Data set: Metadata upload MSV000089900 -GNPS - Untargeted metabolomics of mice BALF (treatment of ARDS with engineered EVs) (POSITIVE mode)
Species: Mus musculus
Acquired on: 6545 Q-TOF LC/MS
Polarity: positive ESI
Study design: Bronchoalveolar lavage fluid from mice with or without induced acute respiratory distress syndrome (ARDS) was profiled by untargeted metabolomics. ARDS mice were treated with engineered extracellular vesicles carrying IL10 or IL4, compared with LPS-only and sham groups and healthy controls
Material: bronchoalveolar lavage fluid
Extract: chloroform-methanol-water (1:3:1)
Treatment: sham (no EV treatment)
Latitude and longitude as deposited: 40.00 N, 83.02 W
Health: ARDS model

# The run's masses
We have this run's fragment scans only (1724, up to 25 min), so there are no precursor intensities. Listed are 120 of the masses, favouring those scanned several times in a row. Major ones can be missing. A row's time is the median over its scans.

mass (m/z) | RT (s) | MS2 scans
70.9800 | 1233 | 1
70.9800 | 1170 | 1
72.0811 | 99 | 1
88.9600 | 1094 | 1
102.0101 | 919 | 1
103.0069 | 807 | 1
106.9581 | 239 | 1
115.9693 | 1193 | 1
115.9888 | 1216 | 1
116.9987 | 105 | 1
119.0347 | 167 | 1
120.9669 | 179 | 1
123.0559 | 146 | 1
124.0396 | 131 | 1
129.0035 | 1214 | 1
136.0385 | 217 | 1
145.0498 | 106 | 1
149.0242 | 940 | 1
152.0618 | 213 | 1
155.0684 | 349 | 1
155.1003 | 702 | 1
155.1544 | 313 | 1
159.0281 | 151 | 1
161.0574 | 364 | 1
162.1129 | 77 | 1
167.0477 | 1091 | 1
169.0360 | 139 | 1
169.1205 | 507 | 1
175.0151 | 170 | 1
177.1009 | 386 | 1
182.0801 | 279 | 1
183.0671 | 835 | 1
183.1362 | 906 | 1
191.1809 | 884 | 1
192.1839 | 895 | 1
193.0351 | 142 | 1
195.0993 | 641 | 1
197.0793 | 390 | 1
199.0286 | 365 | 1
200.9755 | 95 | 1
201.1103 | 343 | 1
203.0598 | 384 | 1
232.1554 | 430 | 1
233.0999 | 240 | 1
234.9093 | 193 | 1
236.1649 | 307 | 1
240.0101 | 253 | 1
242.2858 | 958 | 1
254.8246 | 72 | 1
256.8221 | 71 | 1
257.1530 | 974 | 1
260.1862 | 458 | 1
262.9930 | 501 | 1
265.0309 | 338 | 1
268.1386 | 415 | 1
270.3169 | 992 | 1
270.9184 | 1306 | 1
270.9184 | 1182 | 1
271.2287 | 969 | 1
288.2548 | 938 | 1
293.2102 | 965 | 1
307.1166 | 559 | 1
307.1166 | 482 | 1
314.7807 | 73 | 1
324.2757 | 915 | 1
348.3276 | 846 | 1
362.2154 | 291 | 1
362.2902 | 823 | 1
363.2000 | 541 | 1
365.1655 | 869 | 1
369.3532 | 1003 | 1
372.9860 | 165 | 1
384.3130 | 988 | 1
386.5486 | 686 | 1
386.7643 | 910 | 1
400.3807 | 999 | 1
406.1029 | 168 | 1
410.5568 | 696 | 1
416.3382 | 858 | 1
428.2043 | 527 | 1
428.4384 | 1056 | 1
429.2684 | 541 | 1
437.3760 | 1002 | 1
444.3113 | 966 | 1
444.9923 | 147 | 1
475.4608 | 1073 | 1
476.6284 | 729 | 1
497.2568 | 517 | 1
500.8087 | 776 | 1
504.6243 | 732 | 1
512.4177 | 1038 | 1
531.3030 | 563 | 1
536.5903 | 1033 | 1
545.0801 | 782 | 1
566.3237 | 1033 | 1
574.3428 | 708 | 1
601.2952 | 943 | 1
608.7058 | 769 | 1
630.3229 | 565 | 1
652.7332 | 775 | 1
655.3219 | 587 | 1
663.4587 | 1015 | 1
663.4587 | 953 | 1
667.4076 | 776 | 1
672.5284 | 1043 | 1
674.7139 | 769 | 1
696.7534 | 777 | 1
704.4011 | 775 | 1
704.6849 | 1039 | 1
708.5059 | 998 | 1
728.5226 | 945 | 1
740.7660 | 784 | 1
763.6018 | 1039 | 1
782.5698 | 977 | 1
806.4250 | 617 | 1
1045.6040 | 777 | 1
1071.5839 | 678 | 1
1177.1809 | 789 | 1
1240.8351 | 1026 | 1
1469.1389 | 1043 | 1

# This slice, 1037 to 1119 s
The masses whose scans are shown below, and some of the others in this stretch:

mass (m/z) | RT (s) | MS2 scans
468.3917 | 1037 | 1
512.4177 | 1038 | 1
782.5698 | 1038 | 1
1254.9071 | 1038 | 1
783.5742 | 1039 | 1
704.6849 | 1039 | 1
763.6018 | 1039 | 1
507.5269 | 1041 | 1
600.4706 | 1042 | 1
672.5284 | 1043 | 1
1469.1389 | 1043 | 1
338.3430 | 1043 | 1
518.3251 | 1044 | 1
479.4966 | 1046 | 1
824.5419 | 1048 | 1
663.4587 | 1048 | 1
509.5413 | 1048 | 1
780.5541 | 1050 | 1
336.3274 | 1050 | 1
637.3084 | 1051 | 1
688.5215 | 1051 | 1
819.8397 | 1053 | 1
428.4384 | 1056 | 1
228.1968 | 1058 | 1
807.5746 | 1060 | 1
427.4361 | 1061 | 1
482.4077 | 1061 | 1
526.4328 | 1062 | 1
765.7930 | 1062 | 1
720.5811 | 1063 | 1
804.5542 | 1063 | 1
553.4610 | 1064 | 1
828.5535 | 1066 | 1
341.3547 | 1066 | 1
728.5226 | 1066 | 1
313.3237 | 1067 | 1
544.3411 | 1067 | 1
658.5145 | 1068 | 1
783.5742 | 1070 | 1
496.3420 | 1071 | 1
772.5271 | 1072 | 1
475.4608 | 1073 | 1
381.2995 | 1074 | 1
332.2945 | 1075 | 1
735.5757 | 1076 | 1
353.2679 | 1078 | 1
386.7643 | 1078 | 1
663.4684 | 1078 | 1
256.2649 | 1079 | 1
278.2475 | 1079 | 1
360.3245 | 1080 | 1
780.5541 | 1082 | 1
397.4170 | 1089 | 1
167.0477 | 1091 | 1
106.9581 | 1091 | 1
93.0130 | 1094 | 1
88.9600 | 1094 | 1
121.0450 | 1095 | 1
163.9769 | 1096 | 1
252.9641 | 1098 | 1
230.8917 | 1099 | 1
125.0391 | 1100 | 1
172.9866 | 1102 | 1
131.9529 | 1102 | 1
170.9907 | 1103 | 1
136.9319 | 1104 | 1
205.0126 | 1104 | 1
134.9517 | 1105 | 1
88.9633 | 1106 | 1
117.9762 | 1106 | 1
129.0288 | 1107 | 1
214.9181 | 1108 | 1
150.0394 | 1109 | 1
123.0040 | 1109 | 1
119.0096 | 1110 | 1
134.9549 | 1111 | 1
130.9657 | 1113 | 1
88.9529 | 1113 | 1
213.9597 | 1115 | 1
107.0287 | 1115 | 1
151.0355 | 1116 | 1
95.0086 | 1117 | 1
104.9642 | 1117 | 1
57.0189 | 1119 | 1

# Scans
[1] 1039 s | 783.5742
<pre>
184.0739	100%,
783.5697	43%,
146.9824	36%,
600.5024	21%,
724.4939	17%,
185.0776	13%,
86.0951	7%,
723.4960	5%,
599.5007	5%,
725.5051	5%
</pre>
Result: Tentative composition C42H82NNaO8P+. (p = 0.79) Class: Glycerophospholipids. What was isolated is the M+1 isotope of that ion.

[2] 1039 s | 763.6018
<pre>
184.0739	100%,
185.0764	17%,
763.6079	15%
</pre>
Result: Tentative composition C41H84N2O8P+. (p = 0.68).
Peak assignments:
m/z 184.0739 C5H15NO4P+

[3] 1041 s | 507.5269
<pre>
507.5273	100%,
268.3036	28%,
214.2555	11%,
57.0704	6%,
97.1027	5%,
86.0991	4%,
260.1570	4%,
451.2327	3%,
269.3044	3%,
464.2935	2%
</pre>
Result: Ion formula C33H67N2O+; adduct and structure open. A better scan would help confirm this.

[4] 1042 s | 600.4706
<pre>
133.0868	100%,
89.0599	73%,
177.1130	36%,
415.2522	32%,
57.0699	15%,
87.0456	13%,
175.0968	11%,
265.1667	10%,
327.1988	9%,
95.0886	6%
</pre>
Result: Likely Polidocanol, CCCCCCCCCCCCOCCOCCOCCOCCOCCOCCOCCOCCOCCO or a close isomer (C30H62O10, [M+NH4]+). (p = 0.82). Class: Organooxygen compounds.
Peak assignments:
m/z 415.2522 C18H39O10+
m/z 265.1667 C12H25O6+
m/z 177.1130 C8H17O4+
m/z 175.0968 C8H15O4+
m/z 133.0868 C6H13O3+
m/z 89.0599 C4H9O2+
m/z 57.0699 C4H9+

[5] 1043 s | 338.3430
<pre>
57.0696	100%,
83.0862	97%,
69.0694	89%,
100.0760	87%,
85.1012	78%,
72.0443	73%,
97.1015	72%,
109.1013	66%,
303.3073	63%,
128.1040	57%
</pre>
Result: Tentative formulas, best first: C22H44NO+ 0.52. The first would be C22H43NO as [M+H]+. If C22H44NO+: fragments: 109.1013 C8H13+, 100.0760 C5H10NO+, 97.1015 C7H13+, 85.1012 C6H13+, 83.0862 C6H11+, 72.0443 C3H6NO+, 69.0694 C5H9+, 57.0696 C4H9+.

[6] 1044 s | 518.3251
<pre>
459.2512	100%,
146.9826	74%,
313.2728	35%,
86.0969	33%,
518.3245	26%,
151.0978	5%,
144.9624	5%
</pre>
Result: Tentatively the lipid LPC 16:0 (C24H50NO7P, [M+Na]+). (p = 0.69).
Peak assignments:
m/z 518.3245 precursor
m/z 459.2512 C21H41NaO7P+
m/z 313.2728 C19H37O3+
m/z 151.0978 C6H15O4+
m/z 146.9826 C2H5NaO4P+
m/z 86.0969 C5H12N+

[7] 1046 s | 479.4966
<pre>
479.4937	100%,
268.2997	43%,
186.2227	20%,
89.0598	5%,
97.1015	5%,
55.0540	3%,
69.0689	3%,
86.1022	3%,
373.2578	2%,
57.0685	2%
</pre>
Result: Likely formula C31H62N2O ([M+H]+, ion C31H63N2O+). A better scan would help confirm this. (p = 0.86).
Candidates for C31H62N2O [M+H]+, with the chance of each:
CCCCCCCCC=CCCCCCCCCNC(=O)NCCCCCCCCCCCC (in silico) (16%)
something else (84%)
Peak assignments:
m/z 479.4937 precursor
m/z 268.2997 C18H38N+
m/z 186.2227 C12H28N+
m/z 97.1015 C7H13+
m/z 55.0540 C4H7+

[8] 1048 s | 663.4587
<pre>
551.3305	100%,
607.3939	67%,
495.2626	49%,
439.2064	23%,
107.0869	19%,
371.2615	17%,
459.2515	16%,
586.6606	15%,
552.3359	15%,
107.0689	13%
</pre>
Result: [M+H]+ of C42H63O4P; a weak lead is Tris(2,4-di-tert-butylphenyl)phosphate, CC(C)(C)c1ccc(OP(=O)(Oc2ccc(C(C)(C)C)cc2C(C)(C)C)Oc2ccc(C(C)(C)C)cc2C(C)(C)C)c(C(C)(C)C)c1 or something close to it. (p = 0.56). Class: Organic phosphoric acids and derivatives.
Candidates for C42H63O4P [M+H]+, with the chance of each:
Tris(2,4-di-tert-butylphenyl)phosphate, CC(C)(C)c1ccc(OP(=O)(Oc2ccc(C(C)(C)C)cc2C(C)(C)C)Oc2ccc(C(C)(C)C)cc2C(C)(C)C)c(C(C)(C)C)c1 (45%)
tris(2,6-ditert-butylphenyl) phosphate, CC(C)(C)c1cccc(C(C)(C)C)c1OP(=O)(Oc1c(C(C)(C)C)cccc1C(C)(C)C)Oc1c(C(C)(C)C)cccc1C(C)(C)C (4%)
tris(2,5-ditert-butylphenyl) phosphate, CC(C)(C)c1ccc(C(C)(C)C)c(OP(=O)(Oc2cc(C(C)(C)C)ccc2C(C)(C)C)Oc2cc(C(C)(C)C)ccc2C(C)(C)C)c1 (3%)
something else (48%)
Peak assignments:
m/z 607.3939 C38H56O4P+
m/z 551.3305 C34H48O4P+
m/z 439.2064 C26H32O4P+

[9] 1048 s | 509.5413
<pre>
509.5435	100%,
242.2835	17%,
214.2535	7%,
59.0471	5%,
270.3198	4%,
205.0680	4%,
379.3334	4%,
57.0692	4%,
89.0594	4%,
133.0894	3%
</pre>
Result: No annotation.

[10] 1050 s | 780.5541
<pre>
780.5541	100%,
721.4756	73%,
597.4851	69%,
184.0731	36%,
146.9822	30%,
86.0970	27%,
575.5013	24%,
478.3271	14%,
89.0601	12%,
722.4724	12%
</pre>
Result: Likely the lipid PC 34:2 (C42H80NO8P, [M+Na]+). (p = 0.83).
Peak assignments:
m/z 780.5541 precursor
m/z 722.4724 C38H70NNaO8P+
m/z 721.4756 C39H71NaO8P+
m/z 478.3271 C22H50NNaO6P+
m/z 146.9822 C2H5NaO4P+
m/z 86.0970 C5H12N+

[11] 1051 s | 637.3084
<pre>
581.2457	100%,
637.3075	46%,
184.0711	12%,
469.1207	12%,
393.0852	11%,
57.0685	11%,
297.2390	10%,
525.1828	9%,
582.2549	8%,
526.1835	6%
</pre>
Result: Tentative composition C33H51O8P2+. Another ion of the same compound would help confirm this. (p = 0.59).
Peak assignments:
m/z 637.3075 precursor
m/z 581.2457 C29H43O8P2+
m/z 525.1828 C25H35O8P2+
m/z 469.1207 C21H27O8P2+
m/z 393.0852 C15H23O8P2+

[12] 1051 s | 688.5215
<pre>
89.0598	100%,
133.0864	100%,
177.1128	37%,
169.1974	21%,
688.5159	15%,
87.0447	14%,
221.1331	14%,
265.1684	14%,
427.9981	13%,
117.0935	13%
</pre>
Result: [M+NH4]+ of C34H70O12; a weak lead is CCCCCCCCCCCCOCCOCCOCCOCCOCCOCCOCCOCCOCCOCCOCCO or something close to it. (p = 0.52). Class: Organooxygen compounds.
Candidates for C34H70O12 [M+NH4]+, with the chance of each:
CCCCCCCCCCCCOCCOCCOCCOCCOCCOCCOCCOCCOCCOCCOCCO (39%)
CCCCCCCOCCOCCOCCOCCOCCOCCOCCOCCOCCOCCOCCOCCCCC (11%)
CCCCCCCCOCCOCCOCCOCCOCCOCCOCCOCCOCCOCCOCCOCCCC (4%)
CCCCCCOCCOCCOCCOCCOCCOCCOCCOCCOCCOCCOCCOCCCCCC (4%)
something else (42%)
Peak assignments:
m/z 688.5159 precursor
m/z 265.1684 C15H23NO3+•
m/z 221.1331 C17H17+
m/z 177.1128 C8H17O4+
m/z 133.0864 C6H13O3+
m/z 89.0598 C4H9O2+
m/z 87.0447 C4H7O2+

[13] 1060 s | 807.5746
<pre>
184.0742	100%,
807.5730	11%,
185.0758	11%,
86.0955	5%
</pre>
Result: Likely the lipid PC 38:6 (C46H80NO8P, [M+H]+). What was isolated is the M+1 isotope of that ion. (p = 0.84)

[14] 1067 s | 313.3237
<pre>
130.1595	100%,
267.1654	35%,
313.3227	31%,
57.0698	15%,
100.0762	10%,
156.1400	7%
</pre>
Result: No annotation.

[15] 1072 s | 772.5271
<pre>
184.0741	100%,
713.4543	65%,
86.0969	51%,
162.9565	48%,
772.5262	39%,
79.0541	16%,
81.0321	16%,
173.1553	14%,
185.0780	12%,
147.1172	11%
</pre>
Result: Mass differences fit C3H9N to 713.4543.

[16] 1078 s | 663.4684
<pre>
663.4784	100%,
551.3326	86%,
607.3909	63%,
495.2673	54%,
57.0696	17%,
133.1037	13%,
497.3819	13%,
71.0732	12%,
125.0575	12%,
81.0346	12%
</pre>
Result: No confident match or formula.

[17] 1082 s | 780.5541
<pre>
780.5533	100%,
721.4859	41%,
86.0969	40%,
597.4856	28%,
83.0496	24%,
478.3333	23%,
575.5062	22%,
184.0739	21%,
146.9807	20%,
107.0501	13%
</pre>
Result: Tentative composition C42H80NNaO8P+. (p = 0.66). Class: Glycerophospholipids.
Peak assignments:
m/z 780.5533 precursor
m/z 575.5062 C37H67O4+
m/z 107.0501 C7H7O+
m/z 86.0969 C5H12N+
m/z 83.0496 C5H7O+

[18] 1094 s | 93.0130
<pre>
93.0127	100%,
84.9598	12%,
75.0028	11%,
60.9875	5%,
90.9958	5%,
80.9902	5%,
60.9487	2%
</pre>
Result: Reads as inorganic or metal-containing ion. A better scan would help confirm this. (p = 0.78)

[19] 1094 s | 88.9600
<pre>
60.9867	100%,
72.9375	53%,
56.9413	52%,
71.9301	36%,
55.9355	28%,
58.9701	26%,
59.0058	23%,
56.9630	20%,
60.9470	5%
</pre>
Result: Reads as inorganic or metal-containing ion. (p = 0.80)

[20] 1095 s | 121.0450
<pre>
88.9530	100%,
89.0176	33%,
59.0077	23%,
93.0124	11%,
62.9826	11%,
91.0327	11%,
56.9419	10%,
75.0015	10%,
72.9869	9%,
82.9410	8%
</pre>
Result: Mass differences fit C2H4 to 93.0124, CH4O to 89.0176.

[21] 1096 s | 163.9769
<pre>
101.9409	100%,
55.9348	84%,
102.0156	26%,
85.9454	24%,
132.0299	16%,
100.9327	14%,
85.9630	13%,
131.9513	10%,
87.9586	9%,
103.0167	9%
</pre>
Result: Reads as inorganic or metal-containing ion. (p = 0.80)

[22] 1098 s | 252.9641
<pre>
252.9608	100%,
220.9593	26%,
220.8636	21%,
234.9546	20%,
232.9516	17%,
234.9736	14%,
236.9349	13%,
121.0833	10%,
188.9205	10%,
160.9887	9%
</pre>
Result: Reads as inorganic or metal-containing ion. (p = 0.65)

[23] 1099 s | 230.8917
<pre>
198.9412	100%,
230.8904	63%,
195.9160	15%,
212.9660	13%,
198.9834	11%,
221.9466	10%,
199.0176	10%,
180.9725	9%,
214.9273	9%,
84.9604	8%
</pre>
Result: Reads as inorganic or metal-containing ion. (p = 0.65)

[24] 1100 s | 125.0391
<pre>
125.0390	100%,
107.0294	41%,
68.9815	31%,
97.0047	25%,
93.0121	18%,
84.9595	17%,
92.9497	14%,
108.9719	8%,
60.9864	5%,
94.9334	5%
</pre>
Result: Probably not a sample metabolite as such: aluminium adduct ion, AlC2H10O4+. (p = 0.79)

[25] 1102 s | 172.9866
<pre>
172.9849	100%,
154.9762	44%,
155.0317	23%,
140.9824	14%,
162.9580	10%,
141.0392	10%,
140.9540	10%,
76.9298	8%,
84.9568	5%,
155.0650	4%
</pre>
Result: Reads as inorganic or metal-containing ion. (p = 0.65)

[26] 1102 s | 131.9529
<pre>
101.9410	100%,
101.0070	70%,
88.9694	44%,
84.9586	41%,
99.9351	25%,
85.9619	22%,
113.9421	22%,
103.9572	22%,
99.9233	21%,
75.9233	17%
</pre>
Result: Reads as inorganic or metal-containing ion. (p = 0.80)

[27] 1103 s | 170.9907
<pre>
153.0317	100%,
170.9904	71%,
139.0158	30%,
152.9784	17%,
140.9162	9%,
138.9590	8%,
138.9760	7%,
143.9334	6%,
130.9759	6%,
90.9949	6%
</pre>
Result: Probably not a sample metabolite as such: calcium adduct ion, CaC4H7N2OS+. (p = 0.69)

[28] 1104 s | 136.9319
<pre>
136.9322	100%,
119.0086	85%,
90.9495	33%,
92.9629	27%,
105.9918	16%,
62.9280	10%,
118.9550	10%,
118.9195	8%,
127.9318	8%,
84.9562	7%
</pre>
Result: Reads as inorganic or metal-containing ion. (p = 0.80)

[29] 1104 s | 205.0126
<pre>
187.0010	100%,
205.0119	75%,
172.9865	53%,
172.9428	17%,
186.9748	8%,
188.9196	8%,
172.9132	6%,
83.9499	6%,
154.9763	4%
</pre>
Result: Reads as inorganic or metal-containing ion. A better scan would help confirm this. (p = 0.75)

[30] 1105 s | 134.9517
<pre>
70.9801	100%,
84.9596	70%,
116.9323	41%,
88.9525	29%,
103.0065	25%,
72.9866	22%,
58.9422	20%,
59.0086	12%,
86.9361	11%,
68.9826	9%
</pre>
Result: Reads as inorganic or metal-containing ion. (p = 0.80)

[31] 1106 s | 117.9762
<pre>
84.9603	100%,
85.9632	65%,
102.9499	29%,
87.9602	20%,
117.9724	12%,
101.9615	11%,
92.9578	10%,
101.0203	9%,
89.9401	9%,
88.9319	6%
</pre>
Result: Reads as inorganic or metal-containing ion. (p = 0.80)

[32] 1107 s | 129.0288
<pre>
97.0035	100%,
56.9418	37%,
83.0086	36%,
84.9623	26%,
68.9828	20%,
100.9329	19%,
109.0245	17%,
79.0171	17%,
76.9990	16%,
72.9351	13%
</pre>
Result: Reads as inorganic or metal-containing ion. A better scan would help confirm this. (p = 0.78)

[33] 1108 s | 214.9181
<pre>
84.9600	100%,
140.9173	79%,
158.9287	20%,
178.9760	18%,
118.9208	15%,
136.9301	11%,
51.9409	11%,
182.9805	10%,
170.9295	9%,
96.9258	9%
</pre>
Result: Reads as inorganic or metal-containing ion. (p = 0.80)

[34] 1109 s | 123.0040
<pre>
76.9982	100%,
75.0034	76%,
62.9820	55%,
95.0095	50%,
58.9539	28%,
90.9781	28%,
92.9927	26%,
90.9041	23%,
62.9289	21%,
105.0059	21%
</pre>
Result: Mass differences fit CO to 95.0095, CH4O to 90.9781, CH2O2 to 76.9982, C2H4O2 to 62.9820.

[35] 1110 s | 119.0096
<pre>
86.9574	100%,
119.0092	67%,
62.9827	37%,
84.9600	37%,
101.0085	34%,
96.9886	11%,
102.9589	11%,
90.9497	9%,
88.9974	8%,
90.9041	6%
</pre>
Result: Reads as inorganic or metal-containing ion. (p = 0.80)

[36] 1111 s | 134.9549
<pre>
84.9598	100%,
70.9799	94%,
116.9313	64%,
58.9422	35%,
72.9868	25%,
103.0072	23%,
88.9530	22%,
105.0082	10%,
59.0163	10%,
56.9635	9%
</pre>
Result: Reads as inorganic or metal-containing ion. (p = 0.80)

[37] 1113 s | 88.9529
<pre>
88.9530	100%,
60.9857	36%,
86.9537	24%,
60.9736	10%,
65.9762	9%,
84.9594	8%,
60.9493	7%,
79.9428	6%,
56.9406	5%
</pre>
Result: Reads as inorganic or metal-containing ion. (p = 0.80)

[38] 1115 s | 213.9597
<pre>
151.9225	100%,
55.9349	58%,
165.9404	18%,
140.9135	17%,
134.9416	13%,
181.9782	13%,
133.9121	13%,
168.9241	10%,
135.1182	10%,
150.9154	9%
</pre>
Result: Reads as inorganic or metal-containing ion. (p = 0.80)

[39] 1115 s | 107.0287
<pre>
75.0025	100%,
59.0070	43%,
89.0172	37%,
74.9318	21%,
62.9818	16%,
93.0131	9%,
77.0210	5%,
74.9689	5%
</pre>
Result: Mass differences fit H2O to 89.0172, CH4O to 75.0025.

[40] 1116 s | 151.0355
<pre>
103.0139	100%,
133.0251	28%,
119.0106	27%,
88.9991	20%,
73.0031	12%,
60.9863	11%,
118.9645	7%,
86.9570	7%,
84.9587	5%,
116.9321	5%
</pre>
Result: Mass differences fit H2O to 133.0251. Tentative formulas, best first: C3H7N2O5+ 0.85. The first would be C3H6N2O5 as [M+H]+. If C3H7N2O5+: assigned ions: 133.0251 C3H5N2O4+, 103.0139 C2H3N2O3+.

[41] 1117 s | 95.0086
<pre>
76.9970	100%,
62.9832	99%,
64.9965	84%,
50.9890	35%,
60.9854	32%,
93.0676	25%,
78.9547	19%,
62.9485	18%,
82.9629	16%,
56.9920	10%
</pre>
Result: Mass differences fit H2O to 76.9970, CH4O to 62.9832.

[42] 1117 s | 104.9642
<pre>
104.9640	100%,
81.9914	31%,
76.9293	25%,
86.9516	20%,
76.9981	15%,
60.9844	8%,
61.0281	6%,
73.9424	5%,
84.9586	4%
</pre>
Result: Reads as inorganic or metal-containing ion. A better scan would help confirm this. (p = 0.77)

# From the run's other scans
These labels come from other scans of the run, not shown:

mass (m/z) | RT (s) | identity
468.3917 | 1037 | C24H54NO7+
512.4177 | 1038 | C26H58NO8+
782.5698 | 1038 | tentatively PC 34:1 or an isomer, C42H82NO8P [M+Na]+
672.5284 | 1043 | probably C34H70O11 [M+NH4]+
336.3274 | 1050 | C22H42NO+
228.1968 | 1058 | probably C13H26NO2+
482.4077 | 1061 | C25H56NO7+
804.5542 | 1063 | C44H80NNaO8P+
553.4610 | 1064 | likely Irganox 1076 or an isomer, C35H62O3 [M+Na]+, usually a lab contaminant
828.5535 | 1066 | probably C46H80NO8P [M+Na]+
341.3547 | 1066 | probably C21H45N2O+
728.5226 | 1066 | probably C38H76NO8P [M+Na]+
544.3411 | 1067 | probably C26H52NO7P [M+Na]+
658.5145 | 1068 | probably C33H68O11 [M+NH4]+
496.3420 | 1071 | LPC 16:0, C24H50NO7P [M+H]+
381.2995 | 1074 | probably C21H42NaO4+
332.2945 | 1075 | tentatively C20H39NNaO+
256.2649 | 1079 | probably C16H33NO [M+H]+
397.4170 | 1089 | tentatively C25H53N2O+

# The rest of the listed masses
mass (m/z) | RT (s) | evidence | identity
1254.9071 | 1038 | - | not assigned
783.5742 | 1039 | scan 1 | perhaps an isotope peak of C42H82NNaO8P+
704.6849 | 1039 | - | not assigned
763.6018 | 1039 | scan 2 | tentatively C41H84N2O8P+
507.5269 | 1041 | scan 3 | probably C33H67N2O+
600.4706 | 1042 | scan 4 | likely Polidocanol or an isomer, C30H62O10 [M+NH4]+, usually a lab contaminant
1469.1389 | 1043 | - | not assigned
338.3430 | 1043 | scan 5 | not assigned
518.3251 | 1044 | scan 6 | tentatively LPC 16:0, C24H50NO7P [M+Na]+
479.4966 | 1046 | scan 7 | probably C31H62N2O [M+H]+
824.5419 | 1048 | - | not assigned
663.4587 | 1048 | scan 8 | tentatively Tris(2,4-di-tert-butylphenyl)phosphate or an isomer, C42H63O4P [M+H]+, usually a lab contaminant
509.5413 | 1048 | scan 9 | not assigned
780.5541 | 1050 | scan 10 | likely PC 34:2, C42H80NO8P [M+Na]+
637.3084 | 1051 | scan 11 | tentatively C33H51O8P2+
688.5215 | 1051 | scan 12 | tentatively CCCCCCCCCCCCOCCOCCOCCOCCOCCOCCOCCOCCOCCOCCOCCO or an isomer, C34H70O12 [M+NH4]+, usually a lab contaminant
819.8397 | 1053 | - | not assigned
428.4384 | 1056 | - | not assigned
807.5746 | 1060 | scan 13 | perhaps an isotope peak of C46H81NO8P+
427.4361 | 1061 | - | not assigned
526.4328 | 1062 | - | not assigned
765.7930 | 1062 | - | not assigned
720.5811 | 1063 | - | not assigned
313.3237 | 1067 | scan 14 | not assigned
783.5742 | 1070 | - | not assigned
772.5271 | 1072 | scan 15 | not assigned
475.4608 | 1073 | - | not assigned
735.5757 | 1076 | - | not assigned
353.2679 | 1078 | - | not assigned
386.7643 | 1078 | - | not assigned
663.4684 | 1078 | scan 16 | not assigned
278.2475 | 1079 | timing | probably [M+Na]+ of the molecule that gives 256.2649 (C16H33NO)
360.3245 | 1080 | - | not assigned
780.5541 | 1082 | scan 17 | tentatively C42H80NNaO8P+
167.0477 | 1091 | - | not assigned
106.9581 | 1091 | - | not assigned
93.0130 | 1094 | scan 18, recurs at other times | probably an inorganic or metal-containing ion (perhaps background, or a peak's tail)
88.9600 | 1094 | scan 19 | probably an inorganic or metal-containing ion
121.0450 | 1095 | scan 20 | not assigned
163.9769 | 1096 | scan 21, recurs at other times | probably an inorganic or metal-containing ion (perhaps background, or a peak's tail)
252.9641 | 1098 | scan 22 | probably an inorganic or metal-containing ion
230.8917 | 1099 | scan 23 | probably an inorganic or metal-containing ion
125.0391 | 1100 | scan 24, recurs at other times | probably an aluminium adduct ion (perhaps background, or a peak's tail)
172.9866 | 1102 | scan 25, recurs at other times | probably an inorganic or metal-containing ion (perhaps background, or a peak's tail)
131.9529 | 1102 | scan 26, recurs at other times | probably an inorganic or metal-containing ion (perhaps background, or a peak's tail)
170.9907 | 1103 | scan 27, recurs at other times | probably a calcium adduct ion (perhaps background, or a peak's tail)
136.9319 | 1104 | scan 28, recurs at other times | probably an inorganic or metal-containing ion (perhaps background, or a peak's tail)
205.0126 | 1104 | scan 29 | probably an inorganic or metal-containing ion
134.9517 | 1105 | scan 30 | probably an inorganic or metal-containing ion
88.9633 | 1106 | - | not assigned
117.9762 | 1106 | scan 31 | probably an inorganic or metal-containing ion
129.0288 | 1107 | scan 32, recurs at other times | probably an inorganic or metal-containing ion (perhaps background, or a peak's tail)
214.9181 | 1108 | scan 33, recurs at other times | probably an inorganic or metal-containing ion (perhaps background, or a peak's tail)
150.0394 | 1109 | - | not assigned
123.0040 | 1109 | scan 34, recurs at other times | not assigned (perhaps background, or a peak's tail)
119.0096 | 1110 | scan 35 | probably an inorganic or metal-containing ion
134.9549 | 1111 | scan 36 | probably an inorganic or metal-containing ion
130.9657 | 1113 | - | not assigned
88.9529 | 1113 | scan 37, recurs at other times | probably an inorganic or metal-containing ion (perhaps background, or a peak's tail)
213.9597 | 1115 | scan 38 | probably an inorganic or metal-containing ion
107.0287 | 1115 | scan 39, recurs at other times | not assigned (perhaps background, or a peak's tail)
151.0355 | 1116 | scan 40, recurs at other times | not assigned (perhaps background, or a peak's tail)
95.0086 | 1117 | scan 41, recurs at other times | not assigned (perhaps background, or a peak's tail)
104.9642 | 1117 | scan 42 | probably an inorganic or metal-containing ion
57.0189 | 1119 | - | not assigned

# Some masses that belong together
- At 1079 s, 2 masses probably come from one molecule, C16H33NO: 256.2649 [M+H]+ and 278.2475 [M+Na]+.